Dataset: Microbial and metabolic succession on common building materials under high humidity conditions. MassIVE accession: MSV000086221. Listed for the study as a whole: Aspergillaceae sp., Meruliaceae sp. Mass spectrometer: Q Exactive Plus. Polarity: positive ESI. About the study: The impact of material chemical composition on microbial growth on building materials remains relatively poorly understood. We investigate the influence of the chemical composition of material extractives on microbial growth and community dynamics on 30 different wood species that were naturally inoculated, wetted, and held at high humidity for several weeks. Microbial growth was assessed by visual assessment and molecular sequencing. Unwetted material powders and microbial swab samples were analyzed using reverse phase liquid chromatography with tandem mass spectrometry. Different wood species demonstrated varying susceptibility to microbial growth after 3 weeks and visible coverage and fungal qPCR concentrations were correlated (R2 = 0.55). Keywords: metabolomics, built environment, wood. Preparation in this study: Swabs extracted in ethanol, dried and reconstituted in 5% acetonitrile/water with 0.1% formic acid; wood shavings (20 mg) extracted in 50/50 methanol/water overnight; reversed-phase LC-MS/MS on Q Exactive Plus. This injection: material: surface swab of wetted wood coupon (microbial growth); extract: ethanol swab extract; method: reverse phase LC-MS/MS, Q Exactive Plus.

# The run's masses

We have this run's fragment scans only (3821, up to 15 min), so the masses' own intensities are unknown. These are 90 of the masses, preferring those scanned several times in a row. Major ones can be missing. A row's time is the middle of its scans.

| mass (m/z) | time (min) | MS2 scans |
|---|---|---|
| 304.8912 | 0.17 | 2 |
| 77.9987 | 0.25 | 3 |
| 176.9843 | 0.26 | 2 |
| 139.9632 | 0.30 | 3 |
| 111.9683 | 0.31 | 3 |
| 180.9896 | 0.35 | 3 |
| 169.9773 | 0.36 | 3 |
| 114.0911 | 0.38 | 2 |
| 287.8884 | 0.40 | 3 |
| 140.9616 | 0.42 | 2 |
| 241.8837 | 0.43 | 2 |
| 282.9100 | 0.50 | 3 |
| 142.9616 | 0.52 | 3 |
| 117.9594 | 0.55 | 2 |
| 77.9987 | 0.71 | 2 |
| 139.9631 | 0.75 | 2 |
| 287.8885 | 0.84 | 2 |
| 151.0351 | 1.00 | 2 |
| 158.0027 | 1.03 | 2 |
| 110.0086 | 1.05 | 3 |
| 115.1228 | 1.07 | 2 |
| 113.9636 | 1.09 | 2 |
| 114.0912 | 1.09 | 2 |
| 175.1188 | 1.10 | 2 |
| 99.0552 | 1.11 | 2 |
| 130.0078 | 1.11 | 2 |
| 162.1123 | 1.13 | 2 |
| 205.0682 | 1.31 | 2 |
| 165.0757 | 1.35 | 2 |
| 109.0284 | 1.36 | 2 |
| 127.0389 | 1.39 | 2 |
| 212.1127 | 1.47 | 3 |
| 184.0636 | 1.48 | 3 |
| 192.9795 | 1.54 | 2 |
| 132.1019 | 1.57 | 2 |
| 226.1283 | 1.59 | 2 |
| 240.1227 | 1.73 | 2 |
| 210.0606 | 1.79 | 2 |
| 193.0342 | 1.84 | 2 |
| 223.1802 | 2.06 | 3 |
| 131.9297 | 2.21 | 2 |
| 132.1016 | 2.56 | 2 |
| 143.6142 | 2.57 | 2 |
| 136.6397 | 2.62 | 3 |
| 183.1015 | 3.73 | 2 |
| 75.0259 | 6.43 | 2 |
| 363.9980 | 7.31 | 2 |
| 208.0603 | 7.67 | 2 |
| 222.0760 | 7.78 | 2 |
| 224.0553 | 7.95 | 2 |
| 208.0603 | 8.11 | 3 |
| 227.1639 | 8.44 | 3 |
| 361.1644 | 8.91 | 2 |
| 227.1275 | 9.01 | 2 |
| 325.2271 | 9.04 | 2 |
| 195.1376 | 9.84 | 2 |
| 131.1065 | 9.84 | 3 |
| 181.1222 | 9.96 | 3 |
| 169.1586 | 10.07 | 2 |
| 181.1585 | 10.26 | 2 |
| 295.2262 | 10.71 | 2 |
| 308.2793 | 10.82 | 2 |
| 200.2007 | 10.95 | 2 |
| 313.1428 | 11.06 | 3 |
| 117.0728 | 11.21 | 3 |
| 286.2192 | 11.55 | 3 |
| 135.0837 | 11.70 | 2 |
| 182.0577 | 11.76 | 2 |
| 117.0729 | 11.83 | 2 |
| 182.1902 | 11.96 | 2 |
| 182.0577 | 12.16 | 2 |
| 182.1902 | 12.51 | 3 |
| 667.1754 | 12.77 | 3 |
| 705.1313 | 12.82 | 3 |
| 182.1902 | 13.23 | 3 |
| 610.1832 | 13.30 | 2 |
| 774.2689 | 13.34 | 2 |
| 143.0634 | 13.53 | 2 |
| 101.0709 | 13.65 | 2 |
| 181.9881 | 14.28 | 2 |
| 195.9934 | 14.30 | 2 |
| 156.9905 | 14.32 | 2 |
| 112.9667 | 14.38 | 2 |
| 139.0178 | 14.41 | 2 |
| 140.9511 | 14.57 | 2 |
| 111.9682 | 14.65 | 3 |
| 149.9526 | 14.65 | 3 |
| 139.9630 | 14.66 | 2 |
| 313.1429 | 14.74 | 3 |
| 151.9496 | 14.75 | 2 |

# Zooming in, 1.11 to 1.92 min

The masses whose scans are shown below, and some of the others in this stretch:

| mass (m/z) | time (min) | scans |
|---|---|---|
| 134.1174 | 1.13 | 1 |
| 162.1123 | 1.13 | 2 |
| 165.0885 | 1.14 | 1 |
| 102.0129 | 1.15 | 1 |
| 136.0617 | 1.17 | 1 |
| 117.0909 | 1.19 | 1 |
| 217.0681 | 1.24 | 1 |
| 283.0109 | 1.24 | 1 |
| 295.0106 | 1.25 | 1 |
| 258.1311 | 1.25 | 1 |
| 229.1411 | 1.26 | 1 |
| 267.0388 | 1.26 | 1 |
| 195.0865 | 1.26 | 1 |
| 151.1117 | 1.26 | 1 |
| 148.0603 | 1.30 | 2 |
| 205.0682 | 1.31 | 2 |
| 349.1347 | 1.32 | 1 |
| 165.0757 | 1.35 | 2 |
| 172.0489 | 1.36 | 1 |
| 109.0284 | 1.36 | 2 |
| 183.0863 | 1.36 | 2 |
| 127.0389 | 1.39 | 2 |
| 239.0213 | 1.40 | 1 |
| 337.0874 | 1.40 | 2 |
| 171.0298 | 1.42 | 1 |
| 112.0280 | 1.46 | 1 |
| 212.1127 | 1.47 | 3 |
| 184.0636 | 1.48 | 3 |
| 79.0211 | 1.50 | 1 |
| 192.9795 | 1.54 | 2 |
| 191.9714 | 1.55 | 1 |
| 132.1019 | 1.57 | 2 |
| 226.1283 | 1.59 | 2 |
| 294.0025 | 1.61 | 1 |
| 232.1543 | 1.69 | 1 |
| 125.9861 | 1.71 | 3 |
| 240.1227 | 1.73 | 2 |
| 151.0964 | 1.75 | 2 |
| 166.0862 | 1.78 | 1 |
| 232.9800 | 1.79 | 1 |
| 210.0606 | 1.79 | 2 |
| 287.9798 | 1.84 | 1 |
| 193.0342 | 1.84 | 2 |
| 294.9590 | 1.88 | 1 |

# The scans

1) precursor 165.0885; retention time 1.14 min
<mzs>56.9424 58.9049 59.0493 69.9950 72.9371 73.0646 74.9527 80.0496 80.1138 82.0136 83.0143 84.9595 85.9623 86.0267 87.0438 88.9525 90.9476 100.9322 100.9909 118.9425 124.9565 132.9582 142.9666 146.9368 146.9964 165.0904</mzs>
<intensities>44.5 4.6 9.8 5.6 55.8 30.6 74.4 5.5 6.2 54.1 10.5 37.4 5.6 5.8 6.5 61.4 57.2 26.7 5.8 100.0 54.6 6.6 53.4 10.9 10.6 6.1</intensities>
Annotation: Ion formula probably C8H14NaO2+. This ion alone may not settle the call. Much of the strong signal is not assigned to this ion.

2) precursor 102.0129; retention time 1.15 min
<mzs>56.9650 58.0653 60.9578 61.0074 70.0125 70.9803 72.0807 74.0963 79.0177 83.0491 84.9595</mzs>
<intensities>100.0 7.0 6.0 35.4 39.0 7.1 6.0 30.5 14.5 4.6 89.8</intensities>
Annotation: Not annotated.

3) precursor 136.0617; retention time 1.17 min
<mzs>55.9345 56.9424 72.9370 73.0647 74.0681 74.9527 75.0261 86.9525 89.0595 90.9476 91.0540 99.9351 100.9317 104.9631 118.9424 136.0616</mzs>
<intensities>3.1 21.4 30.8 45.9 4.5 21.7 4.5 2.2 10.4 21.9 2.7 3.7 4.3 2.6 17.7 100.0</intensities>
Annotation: Ion formula probably C5H6N5+. Much of the strong signal is not assigned to this ion.

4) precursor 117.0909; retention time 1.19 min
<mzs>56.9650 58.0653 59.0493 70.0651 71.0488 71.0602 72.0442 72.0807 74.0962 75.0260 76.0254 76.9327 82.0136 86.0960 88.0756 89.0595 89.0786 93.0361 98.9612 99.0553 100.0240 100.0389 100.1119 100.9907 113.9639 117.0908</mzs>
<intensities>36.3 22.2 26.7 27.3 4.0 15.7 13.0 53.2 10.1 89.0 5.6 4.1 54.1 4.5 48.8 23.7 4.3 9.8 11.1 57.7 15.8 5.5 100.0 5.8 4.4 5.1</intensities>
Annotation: Precursor loses C2H4 to 89.0595. Low-mass fragments fit 89.0595 C4H9O2+, 88.0756 C4H10NO+, 72.0807 C4H10N+, 72.0442 C3H6NO+, 71.0602 C3H7N2+, 70.0651 C4H8N+, 59.0493 C3H7O+, 58.0653 C3H8N+. Commonly read as 89.0595 (polyethylene glycol unit), 70.0651 (proline immonium), though other structures fit.

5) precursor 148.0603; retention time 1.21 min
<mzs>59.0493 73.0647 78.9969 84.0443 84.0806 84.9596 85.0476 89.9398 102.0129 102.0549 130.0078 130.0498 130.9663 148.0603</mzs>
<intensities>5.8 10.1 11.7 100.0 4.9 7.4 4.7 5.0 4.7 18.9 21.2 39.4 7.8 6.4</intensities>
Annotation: [M+H]+ of C5H9NO4, probably glutamic acid, NC(CCC(=O)O)C(=O)O. Class: Carboxylic acids and derivatives. This scan alone may not settle the call.
Fragment ions: 59.0493 C3H7O+ (C2H3NO3 lost); 73.0647 C4H9O+ (CHNO3 lost); 84.0443 C4H6NO+ (CH2O2 + H2O lost); 102.0549 C4H8NO2+ (CH2O2 lost); 130.0498 C5H8NO3+ (H2O lost); 148.0603 C5H10NO4+ precursor
Structure candidates for C5H9NO4 [M+H]+, most likely first: glutamic acid, NC(CCC(=O)O)C(=O)O 0.86; none of these 0.14

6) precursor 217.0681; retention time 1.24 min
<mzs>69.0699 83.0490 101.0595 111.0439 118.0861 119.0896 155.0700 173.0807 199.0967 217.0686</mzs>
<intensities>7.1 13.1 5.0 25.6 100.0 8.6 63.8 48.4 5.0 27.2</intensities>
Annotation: Composition C7H14NaO6+; not identified further. This ion alone may not settle the call.

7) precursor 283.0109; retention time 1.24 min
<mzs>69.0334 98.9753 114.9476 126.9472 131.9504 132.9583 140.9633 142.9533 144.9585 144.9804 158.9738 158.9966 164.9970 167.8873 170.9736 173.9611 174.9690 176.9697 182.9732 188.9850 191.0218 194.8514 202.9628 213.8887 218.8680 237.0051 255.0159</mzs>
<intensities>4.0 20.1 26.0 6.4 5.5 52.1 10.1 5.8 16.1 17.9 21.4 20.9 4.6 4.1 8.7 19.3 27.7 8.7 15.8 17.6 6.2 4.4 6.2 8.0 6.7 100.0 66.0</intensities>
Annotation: Likely inorganic or metal-containing ion.

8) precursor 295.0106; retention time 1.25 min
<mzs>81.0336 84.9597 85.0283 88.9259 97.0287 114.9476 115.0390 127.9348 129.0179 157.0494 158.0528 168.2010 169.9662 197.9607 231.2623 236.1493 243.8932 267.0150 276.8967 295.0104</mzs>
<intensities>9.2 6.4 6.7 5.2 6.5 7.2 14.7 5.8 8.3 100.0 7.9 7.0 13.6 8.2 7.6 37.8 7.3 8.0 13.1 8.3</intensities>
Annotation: Low-mass fragments fit 115.0390 C5H7O3+, 97.0287 C5H5O2+, 85.0283 C4H5O2+, 81.0336 C5H5O+.

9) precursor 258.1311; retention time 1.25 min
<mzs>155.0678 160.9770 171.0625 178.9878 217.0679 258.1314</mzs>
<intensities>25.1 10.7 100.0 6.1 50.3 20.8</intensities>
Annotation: Ion formula probably C10H21NNaO5+. This ion alone may not settle the call.
Fragment ions: 155.0678 C6H12NaO3+; 171.0625 C6H12NaO4+ (C4H9NO lost); 258.1314 C10H21NNaO5+ precursor

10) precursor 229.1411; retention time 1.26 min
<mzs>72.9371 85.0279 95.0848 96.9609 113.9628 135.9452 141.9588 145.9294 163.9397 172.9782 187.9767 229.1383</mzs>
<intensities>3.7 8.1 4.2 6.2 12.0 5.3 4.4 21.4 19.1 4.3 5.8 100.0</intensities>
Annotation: Low-mass fragments fit 95.0848 C7H11+, 85.0279 C4H5O2+.

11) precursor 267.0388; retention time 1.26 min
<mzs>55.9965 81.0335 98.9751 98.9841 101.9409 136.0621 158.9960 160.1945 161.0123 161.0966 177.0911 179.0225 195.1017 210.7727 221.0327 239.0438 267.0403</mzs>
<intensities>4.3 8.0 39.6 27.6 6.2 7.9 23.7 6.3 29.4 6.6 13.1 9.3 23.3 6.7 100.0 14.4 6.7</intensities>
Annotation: Probably not a sample metabolite as such: calcium adduct ion, CaC7H15O8+.

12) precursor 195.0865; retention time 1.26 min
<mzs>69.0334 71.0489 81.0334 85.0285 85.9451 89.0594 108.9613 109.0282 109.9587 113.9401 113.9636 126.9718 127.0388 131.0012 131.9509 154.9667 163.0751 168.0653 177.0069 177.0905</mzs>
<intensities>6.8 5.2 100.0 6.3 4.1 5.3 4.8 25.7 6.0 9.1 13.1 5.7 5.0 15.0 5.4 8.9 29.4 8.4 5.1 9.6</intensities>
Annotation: Likely formula C7H14O6 ([M+H]+, ion C7H15O6+). Class: Organooxygen compounds.
Fragment ions: 69.0334 C4H5O+; 71.0489 C4H7O+; 81.0334 C5H5O+; 85.0285 C4H5O2+; 89.0594 C4H9O2+; 109.0282 C6H5O2+; 127.0388 C6H7O3+
Structure candidates for C7H14O6 [M+H]+, most likely first: Quebrachitol, COC1C(O)C(O)C(O)C(O)C1O 0.21; none of these 0.79

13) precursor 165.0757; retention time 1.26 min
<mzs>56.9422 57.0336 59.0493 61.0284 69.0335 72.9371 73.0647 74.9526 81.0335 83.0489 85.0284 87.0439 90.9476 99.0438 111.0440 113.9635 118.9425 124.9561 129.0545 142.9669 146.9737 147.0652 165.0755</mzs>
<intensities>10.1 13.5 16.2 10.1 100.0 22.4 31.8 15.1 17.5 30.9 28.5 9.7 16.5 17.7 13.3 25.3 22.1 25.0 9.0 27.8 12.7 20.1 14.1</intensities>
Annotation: Likely formula C6H12O5 ([M+H]+, ion C6H13O5+).
Fragment ions: 57.0336 C3H5O+; 59.0493 C3H7O+; 61.0284 C2H5O2+; 69.0335 C4H5O+; 73.0647 C4H9O+ (C2H4O4 lost); 81.0335 C5H5O+; 83.0489 C5H7O+; 85.0284 C4H5O2+; 87.0439 C4H7O2+ (C2H6O3 lost); 99.0438 C5H7O2+; 111.0440 C6H7O2+ (3 H2O lost); 129.0545 C6H9O3+ (2 H2O lost); 147.0652 C6H11O4+ (H2O lost); 165.0755 C6H13O5+ precursor
Structure candidates for C6H12O5 [M+H]+, most likely first: 2-[(1R)-1,2-dihydroxyethyl]oxolane-3,4-diol, OCC(O)C1OCC(O)C1O 0.22; 1,5-anhydro-glucitol, OCC1OCC(O)C(O)C1O 0.10; 5-(hydroxymethyl)oxane-2,3,4-triol, OCC1COC(O)C(O)C1O 0.03; none of these 0.65

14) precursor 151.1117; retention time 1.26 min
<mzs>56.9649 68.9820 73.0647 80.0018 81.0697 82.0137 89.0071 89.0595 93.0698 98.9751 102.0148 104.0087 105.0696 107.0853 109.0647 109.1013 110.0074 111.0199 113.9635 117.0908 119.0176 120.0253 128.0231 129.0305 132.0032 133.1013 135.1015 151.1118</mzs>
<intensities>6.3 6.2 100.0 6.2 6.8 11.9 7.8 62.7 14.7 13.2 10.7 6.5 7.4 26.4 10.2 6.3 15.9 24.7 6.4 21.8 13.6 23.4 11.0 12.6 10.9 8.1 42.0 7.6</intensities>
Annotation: Ion formula probably C10H15O+. This scan alone may not settle the call. Much of the strong signal is not assigned to this ion.

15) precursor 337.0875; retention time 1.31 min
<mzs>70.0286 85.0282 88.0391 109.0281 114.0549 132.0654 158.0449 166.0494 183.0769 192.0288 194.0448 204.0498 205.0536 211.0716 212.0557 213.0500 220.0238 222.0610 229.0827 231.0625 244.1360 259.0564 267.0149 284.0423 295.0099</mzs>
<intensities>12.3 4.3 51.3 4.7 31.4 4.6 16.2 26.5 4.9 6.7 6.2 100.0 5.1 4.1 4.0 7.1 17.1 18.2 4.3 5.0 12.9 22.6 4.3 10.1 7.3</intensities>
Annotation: Likely formula C11H16N2O10 ([M+H]+, ion C11H17N2O10+). Class: Carboxylic acids and derivatives.
Fragment ions: 70.0286 C3H4NO+; 85.0282 C4H5O2+; 88.0391 C3H6NO2+; 109.0281 C6H5O2+; 114.0549 C5H8NO2+; 132.0654 C5H10NO3+; 158.0449 C6H8NO4+; 166.0494 C8H8NO3+; 183.0769 C8H11N2O3+; 192.0288 C9H6NO4+; 194.0448 C9H8NO4+; 204.0498 C7H10NO6+; 211.0716 C9H11N2O4+; 212.0557 C9H10NO5+; 213.0500 C8H9N2O5+; 220.0238 C10H6NO5+; 222.0610 C7H12NO7+; 229.0827 C9H13N2O5+; 259.0564 C9H11N2O7+ (C2H6O3 lost)
Structure candidates for C11H16N2O10 [M+H]+, most likely first: NC(CC(=O)O)C(=O)NC(CC(O)(CC(=O)O)C(=O)O)C(=O)O (in silico) 0.13; O=C(O)CC(NCC(NC(CC(=O)O)C(=O)O)C(=O)O)C(=O)O 0.04; none of these 0.83

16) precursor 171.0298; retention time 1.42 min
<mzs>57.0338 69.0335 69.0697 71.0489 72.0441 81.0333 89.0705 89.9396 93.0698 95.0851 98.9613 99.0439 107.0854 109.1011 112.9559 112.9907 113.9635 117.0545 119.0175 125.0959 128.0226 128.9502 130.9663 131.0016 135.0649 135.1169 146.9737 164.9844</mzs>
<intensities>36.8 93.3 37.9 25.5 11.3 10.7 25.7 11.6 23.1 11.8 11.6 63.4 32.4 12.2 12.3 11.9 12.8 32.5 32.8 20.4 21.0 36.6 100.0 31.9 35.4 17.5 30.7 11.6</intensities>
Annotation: Low-mass fragments fit 99.0439 C5H7O2+, 69.0335 C4H5O+, 57.0338 C3H5O+.

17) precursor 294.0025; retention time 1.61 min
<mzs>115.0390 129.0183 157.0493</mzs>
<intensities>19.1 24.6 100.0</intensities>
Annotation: Low-mass fragments fit 129.0183 C5H5O4+, 115.0390 C5H7O3+.

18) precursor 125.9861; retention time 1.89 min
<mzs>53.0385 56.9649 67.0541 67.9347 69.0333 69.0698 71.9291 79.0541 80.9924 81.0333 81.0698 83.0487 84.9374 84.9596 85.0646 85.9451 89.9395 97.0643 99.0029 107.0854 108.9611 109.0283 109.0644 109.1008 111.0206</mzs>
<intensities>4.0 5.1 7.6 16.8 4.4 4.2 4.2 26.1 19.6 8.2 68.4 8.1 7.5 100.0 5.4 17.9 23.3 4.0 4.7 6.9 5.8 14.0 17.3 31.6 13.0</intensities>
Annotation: Unknown.

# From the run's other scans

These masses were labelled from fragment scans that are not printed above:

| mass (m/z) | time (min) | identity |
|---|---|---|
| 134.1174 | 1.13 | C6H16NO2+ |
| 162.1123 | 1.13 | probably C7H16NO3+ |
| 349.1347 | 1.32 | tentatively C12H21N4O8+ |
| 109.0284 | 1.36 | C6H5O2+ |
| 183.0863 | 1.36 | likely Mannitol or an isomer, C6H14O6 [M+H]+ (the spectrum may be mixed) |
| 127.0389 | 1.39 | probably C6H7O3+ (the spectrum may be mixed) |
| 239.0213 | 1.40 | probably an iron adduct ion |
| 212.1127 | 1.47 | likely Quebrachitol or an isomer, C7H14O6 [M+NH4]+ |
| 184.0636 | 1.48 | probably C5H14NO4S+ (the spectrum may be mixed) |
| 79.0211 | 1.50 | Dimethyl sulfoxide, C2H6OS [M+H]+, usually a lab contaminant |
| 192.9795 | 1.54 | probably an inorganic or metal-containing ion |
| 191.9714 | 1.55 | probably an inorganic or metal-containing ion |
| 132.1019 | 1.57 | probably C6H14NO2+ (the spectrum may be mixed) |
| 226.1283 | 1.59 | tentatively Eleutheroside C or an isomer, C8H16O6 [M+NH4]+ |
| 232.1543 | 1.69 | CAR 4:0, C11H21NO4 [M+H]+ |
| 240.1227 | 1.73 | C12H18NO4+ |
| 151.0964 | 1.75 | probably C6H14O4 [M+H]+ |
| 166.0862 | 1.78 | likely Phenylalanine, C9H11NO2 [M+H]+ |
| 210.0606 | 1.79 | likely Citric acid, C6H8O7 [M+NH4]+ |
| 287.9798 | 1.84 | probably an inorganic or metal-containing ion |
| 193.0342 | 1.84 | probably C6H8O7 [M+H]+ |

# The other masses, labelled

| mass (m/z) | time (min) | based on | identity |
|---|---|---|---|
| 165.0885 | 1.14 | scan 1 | tentatively C8H14NaO2+ (the spectrum may be mixed) |
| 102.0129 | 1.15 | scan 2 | not assigned |
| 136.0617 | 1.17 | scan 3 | tentatively C5H6N5+ (the spectrum may be mixed) |
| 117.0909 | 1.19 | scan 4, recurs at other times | not assigned (perhaps background, or a peak's tail) |
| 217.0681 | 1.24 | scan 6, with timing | probably [M+Na]+ of the molecule that gives 195.0865 (C7H14O6) |
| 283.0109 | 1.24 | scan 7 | probably an inorganic or metal-containing ion |
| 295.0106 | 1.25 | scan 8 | not assigned |
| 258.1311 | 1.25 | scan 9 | tentatively C10H21NNaO5+ |
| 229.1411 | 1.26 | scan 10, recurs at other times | not assigned (perhaps background, or a peak's tail) |
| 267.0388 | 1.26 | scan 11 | probably a calcium adduct ion |
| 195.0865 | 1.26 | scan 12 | probably C7H14O6 [M+H]+ |
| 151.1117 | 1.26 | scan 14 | tentatively C10H15O+ (the spectrum may be mixed) |
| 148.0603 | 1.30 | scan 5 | likely glutamic acid, C5H9NO4 [M+H]+ |
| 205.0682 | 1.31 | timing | probably [M+Na]+ of the molecule that gives 183.0863 (likely Mannitol or an isomer) |
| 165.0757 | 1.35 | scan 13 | probably C6H12O5 [M+H]+ |
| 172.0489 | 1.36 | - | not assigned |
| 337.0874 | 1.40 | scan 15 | probably C11H16N2O10 [M+H]+ |
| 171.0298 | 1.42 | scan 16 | not assigned |
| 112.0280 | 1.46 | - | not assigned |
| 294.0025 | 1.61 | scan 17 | not assigned |
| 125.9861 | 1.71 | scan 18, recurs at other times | not assigned (perhaps background, or a peak's tail) |
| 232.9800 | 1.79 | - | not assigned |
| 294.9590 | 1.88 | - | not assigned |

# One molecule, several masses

- At 1.26 min, 2 masses probably come from one molecule, C7H14O6: 195.0865 [M+H]+ and 217.0681 [M+Na]+.
- At 1.36 min, 2 masses probably come from one molecule, likely Mannitol or an isomer (C6H14O6): 183.0863 [M+H]+ and 205.0682 [M+Na]+.